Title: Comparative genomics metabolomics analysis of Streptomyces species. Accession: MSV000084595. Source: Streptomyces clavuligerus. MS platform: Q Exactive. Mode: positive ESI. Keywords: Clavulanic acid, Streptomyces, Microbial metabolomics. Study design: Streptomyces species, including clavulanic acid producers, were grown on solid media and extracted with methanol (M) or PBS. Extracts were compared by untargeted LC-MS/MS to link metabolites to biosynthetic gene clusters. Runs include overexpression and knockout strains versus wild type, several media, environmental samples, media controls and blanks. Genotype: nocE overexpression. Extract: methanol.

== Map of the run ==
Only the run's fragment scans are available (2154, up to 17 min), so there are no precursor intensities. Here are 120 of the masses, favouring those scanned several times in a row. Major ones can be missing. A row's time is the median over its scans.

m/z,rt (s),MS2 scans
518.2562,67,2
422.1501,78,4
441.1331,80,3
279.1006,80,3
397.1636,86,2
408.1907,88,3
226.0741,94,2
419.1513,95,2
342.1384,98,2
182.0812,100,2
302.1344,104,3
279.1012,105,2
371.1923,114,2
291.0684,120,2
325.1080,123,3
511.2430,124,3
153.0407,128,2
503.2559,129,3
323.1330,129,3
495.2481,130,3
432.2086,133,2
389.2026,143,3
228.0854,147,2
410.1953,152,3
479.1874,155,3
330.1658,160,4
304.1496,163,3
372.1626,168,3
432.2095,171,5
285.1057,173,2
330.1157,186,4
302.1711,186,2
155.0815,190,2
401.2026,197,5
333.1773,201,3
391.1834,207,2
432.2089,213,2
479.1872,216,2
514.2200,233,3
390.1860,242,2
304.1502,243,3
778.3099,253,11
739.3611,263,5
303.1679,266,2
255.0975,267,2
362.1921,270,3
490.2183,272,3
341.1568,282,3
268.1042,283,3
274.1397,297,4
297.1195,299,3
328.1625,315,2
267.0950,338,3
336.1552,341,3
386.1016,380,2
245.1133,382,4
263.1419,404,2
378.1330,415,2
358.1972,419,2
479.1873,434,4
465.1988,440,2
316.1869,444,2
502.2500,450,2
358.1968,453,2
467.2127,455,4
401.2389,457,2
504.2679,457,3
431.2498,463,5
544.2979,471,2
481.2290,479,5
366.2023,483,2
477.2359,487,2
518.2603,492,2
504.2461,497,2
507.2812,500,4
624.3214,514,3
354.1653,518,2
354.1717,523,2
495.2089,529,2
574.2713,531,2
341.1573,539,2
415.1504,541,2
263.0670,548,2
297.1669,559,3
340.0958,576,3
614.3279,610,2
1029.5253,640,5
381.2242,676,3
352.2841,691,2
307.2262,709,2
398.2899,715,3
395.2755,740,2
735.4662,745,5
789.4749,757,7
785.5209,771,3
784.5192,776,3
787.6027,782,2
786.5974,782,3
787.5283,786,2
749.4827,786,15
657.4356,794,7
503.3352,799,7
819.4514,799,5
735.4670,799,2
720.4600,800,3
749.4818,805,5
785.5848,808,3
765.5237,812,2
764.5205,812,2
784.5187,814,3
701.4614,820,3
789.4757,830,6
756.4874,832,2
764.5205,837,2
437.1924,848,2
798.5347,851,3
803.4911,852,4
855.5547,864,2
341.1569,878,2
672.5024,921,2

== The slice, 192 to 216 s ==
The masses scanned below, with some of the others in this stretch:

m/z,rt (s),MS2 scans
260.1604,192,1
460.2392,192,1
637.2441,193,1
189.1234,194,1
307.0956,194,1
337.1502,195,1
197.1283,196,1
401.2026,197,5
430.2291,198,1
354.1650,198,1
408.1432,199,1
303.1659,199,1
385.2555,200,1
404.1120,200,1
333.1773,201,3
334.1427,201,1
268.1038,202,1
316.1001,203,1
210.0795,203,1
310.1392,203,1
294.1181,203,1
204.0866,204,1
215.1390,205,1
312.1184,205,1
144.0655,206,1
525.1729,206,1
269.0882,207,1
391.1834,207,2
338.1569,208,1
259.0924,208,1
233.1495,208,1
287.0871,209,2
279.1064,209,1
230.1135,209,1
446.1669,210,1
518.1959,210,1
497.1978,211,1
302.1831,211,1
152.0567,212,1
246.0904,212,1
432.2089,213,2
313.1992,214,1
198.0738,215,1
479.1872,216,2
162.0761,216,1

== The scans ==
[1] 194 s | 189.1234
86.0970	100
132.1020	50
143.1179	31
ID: Likely formula C8H16N2O3 ([M+H]+, ion C8H17N2O3+). Estimated probability 0.98. Likely class: Carboxylic acids and derivatives.
Peak assignments:
- 86.0970: C5H12N+
- 132.1020: C6H14NO2+ loss of C2H3NO
- 143.1179: C7H15N2O+ loss of CH2O2
Chance of each structure for C8H16N2O3 [M+H]+:
- Gly-Ile, CCC(C)C(NC(=O)CN)C(=O)O: 0.16
- Gly-Leu, CC(C)CC(NC(=O)CN)C(=O)O: 0.12
- other: 0.72

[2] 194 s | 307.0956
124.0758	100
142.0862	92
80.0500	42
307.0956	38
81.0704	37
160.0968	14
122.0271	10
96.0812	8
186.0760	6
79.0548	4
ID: Likely formula C11H18N2O6S ([M+H]+, ion C11H19N2O6S+). Estimated probability 0.87. Likely class: Carboxylic acids and derivatives.
Peak assignments:
- 79.0548: C6H7+
- 80.0500: C5H6N+
- 81.0704: C6H9+
- 96.0812: C6H10N+
- 122.0271: C3H8NO2S+
- 124.0758: C7H10NO+
- 142.0862: C7H12NO2+
- 160.0968: C7H14NO3+
- 186.0760: C8H12NO4+
- 307.0956: C11H19N2O6S+ precursor

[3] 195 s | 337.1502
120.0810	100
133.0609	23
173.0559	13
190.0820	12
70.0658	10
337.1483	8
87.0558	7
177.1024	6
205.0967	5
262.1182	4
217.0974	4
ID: Likely formula C15H20N4O5 ([M+H]+, ion C15H21N4O5+). Estimated probability 0.91.
Peak assignments:
- 70.0658: C4H8N+
- 87.0558: C3H7N2O+
- 120.0810: C8H10N+
- 133.0609: C4H9N2O3+
- 173.0559: C6H9N2O4+
- 177.1024: C10H13N2O+
- 190.0820: C6H12N3O4+
- 205.0967: C11H13N2O2+
- 217.0974: C12H13N2O2+
- 337.1483: C15H21N4O5+ precursor

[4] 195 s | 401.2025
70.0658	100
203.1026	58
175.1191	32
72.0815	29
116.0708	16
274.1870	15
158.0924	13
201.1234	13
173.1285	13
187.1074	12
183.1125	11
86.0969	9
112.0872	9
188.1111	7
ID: Tentative composition C17H29N4O7+. Estimated probability 0.54.
Peak assignments:
- 70.0658: C4H8N+
- 72.0815: C4H10N+
- 86.0969: C5H12N+
- 112.0872: C5H10N3+
- 116.0708: C5H10NO2+
- 158.0924: C6H12N3O2+
- 173.1285: C8H17N2O2+
- 175.1191: C6H15N4O2+
- 183.1125: C9H15N2O2+
- 187.1074: C8H15N2O3+
- 201.1234: C9H17N2O3+
- 203.1026: C8H15N2O4+

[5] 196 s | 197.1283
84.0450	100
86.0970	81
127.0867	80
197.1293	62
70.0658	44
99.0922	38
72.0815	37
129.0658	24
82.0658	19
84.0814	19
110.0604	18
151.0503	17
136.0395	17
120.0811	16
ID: Composition C10H17N2O2+; not identified further. Estimated probability 0.99.
Peak assignments:
- 70.0658: C4H8N+
- 72.0815: C4H10N+
- 82.0658: C5H8N+
- 84.0450: C4H6NO+
- 84.0814: C5H10N+
- 86.0970: C5H12N+
- 99.0922: C5H11N2+ loss of C5H6O2
- 110.0604: C6H8NO+ loss of C4H9NO
- 120.0811: C8H10N+ loss of C2H7NO2
- 127.0867: C6H11N2O+ loss of C4H6O
- 129.0658: C5H9N2O2+ loss of C5H8
- 197.1293: C10H17N2O2+ precursor

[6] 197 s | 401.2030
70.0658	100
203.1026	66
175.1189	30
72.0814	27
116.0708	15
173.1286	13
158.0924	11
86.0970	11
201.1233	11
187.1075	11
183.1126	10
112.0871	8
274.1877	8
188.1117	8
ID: Tentative composition C17H29N4O7+. Estimated probability 0.54.
Peak assignments:
- 70.0658: C4H8N+
- 72.0814: C4H10N+
- 86.0970: C5H12N+
- 112.0871: C5H10N3+
- 116.0708: C5H10NO2+
- 158.0924: C6H12N3O2+
- 173.1286: C8H17N2O2+
- 175.1189: C6H15N4O2+
- 183.1126: C9H15N2O2+
- 187.1075: C8H15N2O3+
- 201.1233: C9H17N2O3+
- 203.1026: C8H15N2O4+

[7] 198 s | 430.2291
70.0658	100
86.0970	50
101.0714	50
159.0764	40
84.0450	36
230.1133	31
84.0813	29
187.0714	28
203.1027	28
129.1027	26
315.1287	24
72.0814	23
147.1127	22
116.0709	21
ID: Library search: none. Formula candidates: C18H32N5O7+, score 0.16. Small ions: 159.0764 C6H11N2O3+, 147.1127 C6H15N2O2+, 129.1027 C6H13N2O+, 116.0709 C5H10NO2+, 101.0714 C4H9N2O+, 86.0970 C5H12N+, 84.0813 C5H10N+, 84.0450 C4H6NO+, 72.0814 C4H10N+, 70.0658 C4H8N+. Often a marker: 86.0970 (leucine or isoleucine immonium), 84.0813 (lysine or pipecolate immonium), 84.0450 (glutamate or glutamine fragment); isomers are possible.

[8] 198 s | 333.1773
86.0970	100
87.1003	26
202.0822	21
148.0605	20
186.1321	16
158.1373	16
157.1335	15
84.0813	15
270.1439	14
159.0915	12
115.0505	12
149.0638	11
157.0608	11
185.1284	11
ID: Likely formula C13H24N4O6 ([M+H]+, ion C13H25N4O6+). Estimated probability 0.81.
Peak assignments:
- 84.0813: C5H10N+
- 86.0970: C5H12N+
- 115.0505: C4H7N2O2+
- 148.0605: C5H10NO4+
- 157.0608: C6H9N2O3+
- 157.1335: C8H17N2O+
- 159.0915: C10H11N2+
- 185.1284: C9H17N2O2+
- 202.0822: C7H12N3O4+

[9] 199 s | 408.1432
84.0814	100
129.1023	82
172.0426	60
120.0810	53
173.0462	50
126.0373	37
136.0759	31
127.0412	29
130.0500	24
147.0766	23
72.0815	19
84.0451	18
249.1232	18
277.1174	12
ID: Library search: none. Formula candidates: C15H26N3O8S+, score 0.28. Small ions: 147.0766 C5H11N2O3+, 136.0759 C8H10NO+, 130.0500 C5H8NO3+, 129.1023 C6H13N2O+, 120.0810 C8H10N+, 84.0814 C5H10N+, 84.0451 C4H6NO+, 72.0815 C4H10N+. Often a marker: 136.0759 (tyrosine immonium), 120.0810 (phenylalanine immonium), 84.0814 (lysine or pipecolate immonium); isomers are possible.

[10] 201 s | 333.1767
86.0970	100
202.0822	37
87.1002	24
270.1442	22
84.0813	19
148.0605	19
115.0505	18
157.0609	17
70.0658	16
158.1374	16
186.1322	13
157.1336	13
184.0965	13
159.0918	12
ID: Likely formula C13H24N4O6 ([M+H]+, ion C13H25N4O6+). Estimated probability 0.81.
Peak assignments:
- 70.0658: C4H8N+
- 84.0813: C5H10N+
- 86.0970: C5H12N+
- 115.0505: C4H7N2O2+
- 148.0605: C5H10NO4+
- 157.0609: C6H9N2O3+
- 157.1336: C8H17N2O+
- 159.0918: C10H11N2+
- 184.0965: C9H14NO3+
- 202.0822: C7H12N3O4+

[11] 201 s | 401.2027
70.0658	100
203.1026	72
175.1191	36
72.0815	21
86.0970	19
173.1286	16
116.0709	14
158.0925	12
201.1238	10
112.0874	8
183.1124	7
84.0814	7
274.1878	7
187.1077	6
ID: Tentative composition C17H29N4O7+. Estimated probability 0.54.
Peak assignments:
- 70.0658: C4H8N+
- 72.0815: C4H10N+
- 84.0814: C5H10N+
- 86.0970: C5H12N+
- 112.0874: C5H10N3+
- 116.0709: C5H10NO2+
- 158.0925: C6H12N3O2+
- 173.1286: C8H17N2O2+
- 175.1191: C6H15N4O2+
- 183.1124: C9H15N2O2+
- 187.1077: C8H15N2O3+
- 201.1238: C9H17N2O3+
- 203.1026: C8H15N2O4+

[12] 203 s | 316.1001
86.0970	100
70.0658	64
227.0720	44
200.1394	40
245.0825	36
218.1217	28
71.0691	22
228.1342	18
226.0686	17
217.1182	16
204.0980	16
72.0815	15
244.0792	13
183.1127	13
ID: Likely N-Acetylmuramic Acid, CC(=O)NC1C(O)OC(CO)C(O)C1OC(C)C(=O)O or a close isomer (C11H19NO8, [M+Na]+).

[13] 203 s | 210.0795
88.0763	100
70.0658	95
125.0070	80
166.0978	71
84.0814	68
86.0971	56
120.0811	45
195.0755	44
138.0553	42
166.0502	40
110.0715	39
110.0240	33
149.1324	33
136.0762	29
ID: Tentative composition C7H16NO4S+. This scan alone may not settle the call.

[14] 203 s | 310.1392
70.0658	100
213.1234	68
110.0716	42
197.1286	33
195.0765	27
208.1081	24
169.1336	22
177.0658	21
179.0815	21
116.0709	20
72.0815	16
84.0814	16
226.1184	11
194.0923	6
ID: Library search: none. Formula candidates: C14H20N3O5+, score 0.34. Small ions: 169.1336 C9H17N2O+, 116.0709 C5H10NO2+, 110.0716 C5H8N3+, 84.0814 C5H10N+, 72.0815 C4H10N+, 70.0658 C4H8N+. Often a marker: 110.0716 (histidine immonium), 84.0814 (lysine or pipecolate immonium), 70.0658 (proline immonium); isomers are possible.

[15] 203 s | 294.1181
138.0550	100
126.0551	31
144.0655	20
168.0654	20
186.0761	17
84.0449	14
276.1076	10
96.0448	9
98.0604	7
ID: Appears at about the same time as scan 12, and the two masses fit one molecule, C11H19NO8, as [M+Na]+ there and [M+H]+ here. C11H19NO8, seen as [M+H]+. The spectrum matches N-Acetylmuramic Acid, CC(O)=NC1C(O)OC(CO)C(O)C1OC(C)C(=O)O (MSI level 2).
Peak assignments:
- 84.0449: C4H6NO+
- 96.0448: C5H6NO+
- 98.0604: C5H8NO+
- 126.0551: C6H8NO2+
- 138.0550: C7H8NO2+
- 144.0655: C6H10NO3+
- 168.0654: C8H10NO3+
- 186.0761: C8H12NO4+
- 276.1076: C11H18NO7+ loss of H2O

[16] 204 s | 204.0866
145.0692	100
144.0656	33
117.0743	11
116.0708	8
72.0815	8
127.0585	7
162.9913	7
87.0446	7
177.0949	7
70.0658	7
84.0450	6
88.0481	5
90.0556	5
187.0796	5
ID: Likely formula C8H13NO5 ([M+H]+, ion C8H14NO5+). Much of the strong signal is not assigned to this ion.

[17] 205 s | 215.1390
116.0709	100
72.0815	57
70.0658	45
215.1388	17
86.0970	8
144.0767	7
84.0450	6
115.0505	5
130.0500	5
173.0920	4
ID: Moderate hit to Valylproline, C1(C(=O)O)CCCN1C(=O)C(N)C(C)C; C10H18N2O3 as [M+H]+. The formula is firmer than the structure.
Peak assignments:
- 70.0658: C4H8N+
- 72.0815: C4H10N+
- 84.0450: C4H6NO+
- 86.0970: C5H12N+
- 116.0709: C5H10NO2+ loss of C5H9NO
- 215.1388: C10H19N2O3+ precursor

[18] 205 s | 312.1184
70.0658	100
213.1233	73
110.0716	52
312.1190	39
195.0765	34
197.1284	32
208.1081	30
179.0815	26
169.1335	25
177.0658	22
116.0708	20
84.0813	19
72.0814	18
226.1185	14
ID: Tentative composition C13H18N3O6+. Estimated probability 0.60.
Peak assignments:
- 70.0658: C4H8N+
- 72.0814: C4H10N+
- 84.0813: C5H10N+
- 110.0716: C5H8N3+
- 116.0708: C5H10NO2+
- 177.0658: C9H9N2O2+
- 179.0815: C9H11N2O2+
- 195.0765: C9H11N2O3+
- 197.1284: C10H17N2O2+
- 208.1081: C10H14N3O2+
- 213.1233: C10H17N2O3+ loss of C3HNO3
- 226.1185: C10H16N3O3+ loss of C3H2O3
- 312.1190: C13H18N3O6+ precursor

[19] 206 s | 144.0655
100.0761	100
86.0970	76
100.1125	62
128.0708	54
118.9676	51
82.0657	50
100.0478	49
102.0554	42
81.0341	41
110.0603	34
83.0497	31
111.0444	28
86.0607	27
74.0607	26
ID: Composition C6H10NO3+; not identified further. Estimated probability 0.95.
Peak assignments:
- 74.0607: C3H8NO+ loss of C3H2O2
- 81.0341: C5H5O+ loss of CH5NO2
- 82.0657: C5H8N+ loss of CH2O3
- 83.0497: C5H7O+ loss of CH3NO2
- 86.0607: C4H8NO+ loss of C2H2O2
- 100.0761: C5H10NO+ loss of CO2
- 102.0554: C4H8NO2+ loss of C2H2O

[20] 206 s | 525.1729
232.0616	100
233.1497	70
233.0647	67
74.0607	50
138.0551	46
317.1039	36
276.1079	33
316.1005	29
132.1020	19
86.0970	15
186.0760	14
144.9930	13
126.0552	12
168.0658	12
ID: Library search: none. No formula scored well. Small ions: 168.0658 C8H10NO3+, 138.0551 C7H8NO2+, 132.1020 C6H14NO2+, 126.0552 C6H8NO2+, 86.0970 C5H12N+, 74.0607 C3H8NO+. Often a marker: 86.0970 (leucine or isoleucine immonium); isomers are possible.

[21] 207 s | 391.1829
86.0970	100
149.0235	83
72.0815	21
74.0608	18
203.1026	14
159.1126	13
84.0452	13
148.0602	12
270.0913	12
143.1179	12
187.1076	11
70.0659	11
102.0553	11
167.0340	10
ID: Tentative composition C15H27N4O8+. This scan alone may not settle the call. Estimated probability 0.61.
Peak assignments:
- 70.0659: C4H8N+
- 72.0815: C4H10N+
- 74.0608: C3H8NO+
- 84.0452: C4H6NO+
- 86.0970: C5H12N+
- 102.0553: C4H8NO2+
- 143.1179: C7H15N2O+
- 148.0602: C5H10NO4+
- 149.0235: C8H5O3+
- 159.1126: C7H15N2O2+
- 167.0340: C8H7O4+
- 187.1076: C8H15N2O3+
- 203.1026: C8H15N2O4+

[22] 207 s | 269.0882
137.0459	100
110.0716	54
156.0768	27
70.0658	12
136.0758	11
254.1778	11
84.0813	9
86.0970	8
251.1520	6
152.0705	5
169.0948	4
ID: [M+H]+ of C10H12N4O5, probably Inosine, O=c1nc[nH]c2c1ncn2C1OC(CO)C(O)C1O. Estimated probability 0.75. Likely class: Purine nucleosides.
Peak assignments:
- 70.0658: C4H8N+
- 84.0813: C5H10N+
- 110.0716: C5H8N3+
- 136.0758: C8H10NO+
- 137.0459: C5H5N4O+ (*n1cnc2c(=O)nc[nH]c21)
- 152.0705: C8H10NO2+
- 156.0768: C6H10N3O2+
Chance of each structure for C10H12N4O5 [M+H]+:
- Inosine, O=c1nc[nH]c2c1ncn2C1OC(CO)C(O)C1O: 0.75
- Allopurinol riboside, OCC1OC(n2ncc3c(O)ncnc32)C(O)C1O: 0.04
- other: 0.21

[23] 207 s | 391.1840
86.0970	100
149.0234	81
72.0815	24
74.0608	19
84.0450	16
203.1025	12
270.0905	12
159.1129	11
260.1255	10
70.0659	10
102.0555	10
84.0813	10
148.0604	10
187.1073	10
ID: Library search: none. No formula scored well. Small ions: 159.1129 C7H15N2O2+, 102.0555 C4H8NO2+, 86.0970 C5H12N+, 84.0813 C5H10N+, 84.0450 C4H6NO+, 74.0608 C3H8NO+. Often a marker: 86.0970 (leucine or isoleucine immonium), 84.0450 (glutamate or glutamine fragment); isomers are possible.

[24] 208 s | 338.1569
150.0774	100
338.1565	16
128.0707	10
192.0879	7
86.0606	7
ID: Likely formula C13H19N7O4 ([M+H]+, ion C13H20N7O4+). Estimated probability 0.82. Likely class: Purine nucleosides.
Peak assignments:
- 86.0606: C4H8NO+
- 128.0707: C6H10NO2+
- 192.0879: C8H10N5O+
- 338.1565: C13H20N7O4+ precursor

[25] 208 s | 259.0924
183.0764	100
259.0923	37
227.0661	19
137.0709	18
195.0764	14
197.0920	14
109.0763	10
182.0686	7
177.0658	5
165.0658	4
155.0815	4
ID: Likely formula C10H14N2O6 ([M+H]+, ion C10H15N2O6+). Estimated probability 0.93. Likely class: Carboxylic acids and derivatives.
Peak assignments:
- 109.0763: C6H9N2+
- 137.0709: C7H9N2O+
- 155.0815: C7H11N2O2+
- 165.0658: C8H9N2O2+ loss of C2H6O4
- 177.0658: C9H9N2O2+
- 183.0764: C8H11N2O3+ loss of C2H4O3
- 195.0764: C9H11N2O3+ loss of CH2O2 + H2O
- 197.0920: C9H13N2O3+ loss of CH2O3
- 227.0661: C9H11N2O5+ loss of CH4O
- 259.0923: C10H15N2O6+ precursor

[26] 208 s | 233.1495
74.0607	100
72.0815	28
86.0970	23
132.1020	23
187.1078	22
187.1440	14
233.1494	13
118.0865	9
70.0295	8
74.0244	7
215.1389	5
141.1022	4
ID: Composition C10H21N2O4+; not identified further. Estimated probability 1.00. Likely class: Carboxylic acids and derivatives.
Peak assignments:
- 70.0295: C3H4NO+
- 72.0815: C4H10N+
- 74.0244: C2H4NO2+
- 74.0607: C3H8NO+
- 86.0970: C5H12N+
- 118.0865: C5H12NO2+
- 132.1020: C6H14NO2+
- 141.1022: C7H13N2O+ loss of C3H8O3
- 187.1078: C8H15N2O3+ loss of C2H6O
- 187.1440: C9H19N2O2+ loss of CH2O2
- 215.1389: C10H19N2O3+ loss of H2O
- 233.1494: C10H21N2O4+ precursor

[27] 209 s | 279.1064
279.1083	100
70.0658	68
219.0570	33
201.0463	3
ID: Tentative composition C10H16N4NaO4+. This ion alone may not settle the call. Estimated probability 0.76.
Peak assignments:
- 70.0658: C4H8N+
- 279.1083: C10H16N4NaO4+ precursor

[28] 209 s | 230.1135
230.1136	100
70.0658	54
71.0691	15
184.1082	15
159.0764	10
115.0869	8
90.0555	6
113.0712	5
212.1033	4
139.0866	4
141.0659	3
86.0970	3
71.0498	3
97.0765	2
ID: Composition C9H16N3O4+; not identified further. Estimated probability 0.99. Likely class: Carboxylic acids and derivatives.
Peak assignments:
- 70.0658: C4H8N+
- 71.0498: C4H7O+
- 86.0970: C5H12N+
- 90.0555: C3H8NO2+
- 97.0765: C5H9N2+
- 113.0712: C5H9N2O+
- 115.0869: C5H11N2O+
- 139.0866: C7H11N2O+ loss of C2H5NO3
- 141.0659: C6H9N2O2+ loss of C3H7NO2
- 159.0764: C6H11N2O3+ loss of C3H5NO
- 184.1082: C8H14N3O2+ loss of CH2O2
- 212.1033: C9H14N3O3+ loss of H2O
- 230.1136: C9H16N3O4+ precursor

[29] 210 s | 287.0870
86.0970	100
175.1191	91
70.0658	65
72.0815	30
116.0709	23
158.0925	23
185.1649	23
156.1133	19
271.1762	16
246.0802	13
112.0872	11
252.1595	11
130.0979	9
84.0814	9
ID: Likely formula C11H14N2O7 ([M+H]+, ion C11H15N2O7+). This scan alone may not settle the call. Estimated probability 0.71.
Peak assignments:
- 70.0658: C4H8N+
- 72.0815: C4H10N+
- 84.0814: C5H10N+
- 86.0970: C5H12N+
- 116.0709: C5H10NO2+

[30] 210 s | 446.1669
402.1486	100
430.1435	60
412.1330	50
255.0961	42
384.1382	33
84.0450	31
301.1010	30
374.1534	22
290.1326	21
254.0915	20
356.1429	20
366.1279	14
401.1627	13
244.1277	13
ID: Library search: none. No formula scored well. Small ions: 84.0450 C4H6NO+. Often a marker: 84.0450 (glutamate or glutamine fragment); isomers are possible.

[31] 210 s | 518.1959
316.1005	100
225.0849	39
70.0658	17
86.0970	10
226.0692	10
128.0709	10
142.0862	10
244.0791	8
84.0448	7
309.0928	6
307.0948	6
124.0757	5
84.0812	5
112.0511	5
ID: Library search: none. Formula candidates: C25H32N3O7S+, score 0.14. Small ions: 142.0862 C7H12NO2+, 128.0709 C6H10NO2+, 124.0757 C7H10NO+, 112.0511 C4H6N3O+, 86.0970 C5H12N+, 84.0812 C5H10N+, 84.0448 C4H6NO+, 70.0658 C4H8N+. Often a marker: 70.0658 (proline immonium); isomers are possible.

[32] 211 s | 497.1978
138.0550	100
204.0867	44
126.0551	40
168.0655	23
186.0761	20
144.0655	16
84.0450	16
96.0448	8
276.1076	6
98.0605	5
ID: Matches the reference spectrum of (NAG)(NAM)-None. Formula C19H32N2O13, ion [M+H]+, structure CC(=O)NC1C(OC2C(CO)OC(O)C(NC(C)=O)C2OC(C)C(=O)O)OC(CO)C(O)C1O. Belongs to Organooxygen compounds.
Peak assignments:
- 84.0450: C4H6NO+
- 98.0605: C5H8NO+
- 126.0551: C6H8NO2+
- 138.0550: C7H8NO2+
- 144.0655: C6H10NO3+
- 168.0655: C8H10NO3+
- 186.0761: C8H12NO4+
- 204.0867: C8H14NO5+ HexNAc oxonium
- 276.1076: C11H18NO7+ (*C1C(CO)OC(O)C(NC(C)=O)C1OC(C)C(=O)O)

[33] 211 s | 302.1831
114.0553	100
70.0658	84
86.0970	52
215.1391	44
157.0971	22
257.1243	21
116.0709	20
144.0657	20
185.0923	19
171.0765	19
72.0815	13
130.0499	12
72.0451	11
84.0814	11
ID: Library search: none. No formula scored well. Small ions: 171.0765 C7H11N2O3+, 157.0971 C7H13N2O2+, 116.0709 C5H10NO2+, 114.0553 C5H8NO2+, 86.0970 C5H12N+, 84.0814 C5H10N+, 72.0815 C4H10N+, 72.0451 C3H6NO+, 70.0658 C4H8N+. Often a marker: 86.0970 (leucine or isoleucine immonium), 70.0658 (proline immonium); isomers are possible.

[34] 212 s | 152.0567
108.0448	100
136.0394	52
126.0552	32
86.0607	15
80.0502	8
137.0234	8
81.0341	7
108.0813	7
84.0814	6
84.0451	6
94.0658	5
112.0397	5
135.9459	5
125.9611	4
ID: Tentative composition C5H6N5O+. This scan alone may not settle the call. Much of the strong signal is not assigned to this ion.

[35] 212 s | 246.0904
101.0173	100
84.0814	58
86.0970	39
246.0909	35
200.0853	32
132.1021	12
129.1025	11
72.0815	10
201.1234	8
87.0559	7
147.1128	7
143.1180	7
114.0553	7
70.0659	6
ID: Likely formula C9H15N3O3S ([M+H]+, ion C9H16N3O3S+). Estimated probability 0.79. Likely class: Carboxylic acids and derivatives.
Peak assignments:
- 70.0659: C4H8N+
- 72.0815: C4H10N+
- 84.0814: C5H10N+
- 86.0970: C5H12N+
- 87.0559: C3H7N2O+
- 101.0173: C3H5N2S+
- 114.0553: C5H8NO2+
- 129.1025: C6H13N2O+
- 132.1021: C6H14NO2+
- 143.1180: C7H15N2O+
- 147.1128: C6H15N2O2+ loss of C3HNOS
- 200.0853: C8H14N3OS+ loss of CH2O2
- 246.0909: C9H16N3O3S+ precursor
Chance of each structure for C9H15N3O3S [M+H]+:
- CC(C)C(NC(=O)C1CSC(N)=N1)C(=O)O (in silico): 0.21
- other: 0.79

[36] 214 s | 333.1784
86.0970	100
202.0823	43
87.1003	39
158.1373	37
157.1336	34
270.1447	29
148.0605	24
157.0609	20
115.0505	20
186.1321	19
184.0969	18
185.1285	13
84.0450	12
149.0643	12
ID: Likely formula C13H24N4O6 ([M+H]+, ion C13H25N4O6+). Estimated probability 0.80.
Peak assignments:
- 84.0450: C4H6NO+
- 86.0970: C5H12N+
- 115.0505: C4H7N2O2+
- 148.0605: C5H10NO4+
- 157.0609: C6H9N2O3+
- 157.1336: C8H17N2O+
- 184.0969: C9H14NO3+
- 185.1285: C9H17N2O2+
- 202.0823: C7H12N3O4+
- 270.1447: C12H20N3O4+ loss of CH5NO2

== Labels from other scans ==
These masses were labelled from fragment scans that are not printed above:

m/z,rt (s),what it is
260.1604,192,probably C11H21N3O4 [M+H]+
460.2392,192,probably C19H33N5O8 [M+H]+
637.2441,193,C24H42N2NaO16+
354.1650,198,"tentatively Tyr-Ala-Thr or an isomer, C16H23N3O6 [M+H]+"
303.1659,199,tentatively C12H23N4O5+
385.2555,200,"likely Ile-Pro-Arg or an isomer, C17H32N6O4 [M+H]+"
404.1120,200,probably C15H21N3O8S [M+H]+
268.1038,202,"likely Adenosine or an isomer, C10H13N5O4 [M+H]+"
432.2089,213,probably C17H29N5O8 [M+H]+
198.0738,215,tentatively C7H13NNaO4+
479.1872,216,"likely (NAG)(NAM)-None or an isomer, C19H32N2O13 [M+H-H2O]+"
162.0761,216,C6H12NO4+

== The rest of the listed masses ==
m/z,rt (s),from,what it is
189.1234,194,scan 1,probably C8H16N2O3 [M+H]+
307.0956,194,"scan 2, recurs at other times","probably C11H18N2O6S [M+H]+ (perhaps background, or a peak's tail)"
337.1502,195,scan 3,probably C15H20N4O5 [M+H]+
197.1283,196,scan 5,C10H17N2O2+
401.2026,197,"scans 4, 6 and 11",tentatively C17H29N4O7+
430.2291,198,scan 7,not assigned
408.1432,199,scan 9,not assigned
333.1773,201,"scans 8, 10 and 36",probably C13H24N4O6 [M+H]+
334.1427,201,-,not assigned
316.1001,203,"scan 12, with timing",probably [M+Na]+ of the molecule that gives 294.1181 (putatively N-Acetylmuramic Acid)
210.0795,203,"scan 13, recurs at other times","tentatively C7H16NO4S+ (perhaps background, or a peak's tail)"
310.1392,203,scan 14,not assigned
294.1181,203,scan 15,"putatively N-Acetylmuramic Acid, C11H19NO8 [M+H]+"
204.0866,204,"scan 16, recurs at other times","probably C8H13NO5 [M+H]+ (the spectrum may be mixed) (perhaps background, or a peak's tail)"
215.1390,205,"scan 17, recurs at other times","tentatively Valylproline or an isomer, C10H18N2O3 [M+H]+ (perhaps background, or a peak's tail)"
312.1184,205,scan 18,tentatively C13H18N3O6+
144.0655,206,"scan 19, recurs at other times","C6H10NO3+ (perhaps background, or a peak's tail)"
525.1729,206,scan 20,not assigned
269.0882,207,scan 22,"likely Inosine, C10H12N4O5 [M+H]+"
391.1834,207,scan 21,tentatively C15H27N4O8+
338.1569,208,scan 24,probably C13H19N7O4 [M+H]+
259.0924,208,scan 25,probably C10H14N2O6 [M+H]+
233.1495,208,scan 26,C10H21N2O4+
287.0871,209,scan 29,probably C11H14N2O7 [M+H]+
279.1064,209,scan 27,tentatively C10H16N4NaO4+
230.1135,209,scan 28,C9H16N3O4+
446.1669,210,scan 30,not assigned
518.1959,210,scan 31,not assigned
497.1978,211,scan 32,"putatively (NAG)(NAM)-None, C19H32N2O13 [M+H]+"
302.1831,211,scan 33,not assigned
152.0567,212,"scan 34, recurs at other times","tentatively C5H6N5O+ (the spectrum may be mixed) (perhaps background, or a peak's tail)"
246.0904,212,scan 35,probably C9H15N3O3S [M+H]+
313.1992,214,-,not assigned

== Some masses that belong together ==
- At 203 s, 2 masses probably come from one molecule, putatively N-Acetylmuramic Acid (C11H19NO8): 294.1181 [M+H]+ and 316.1001 [M+Na]+.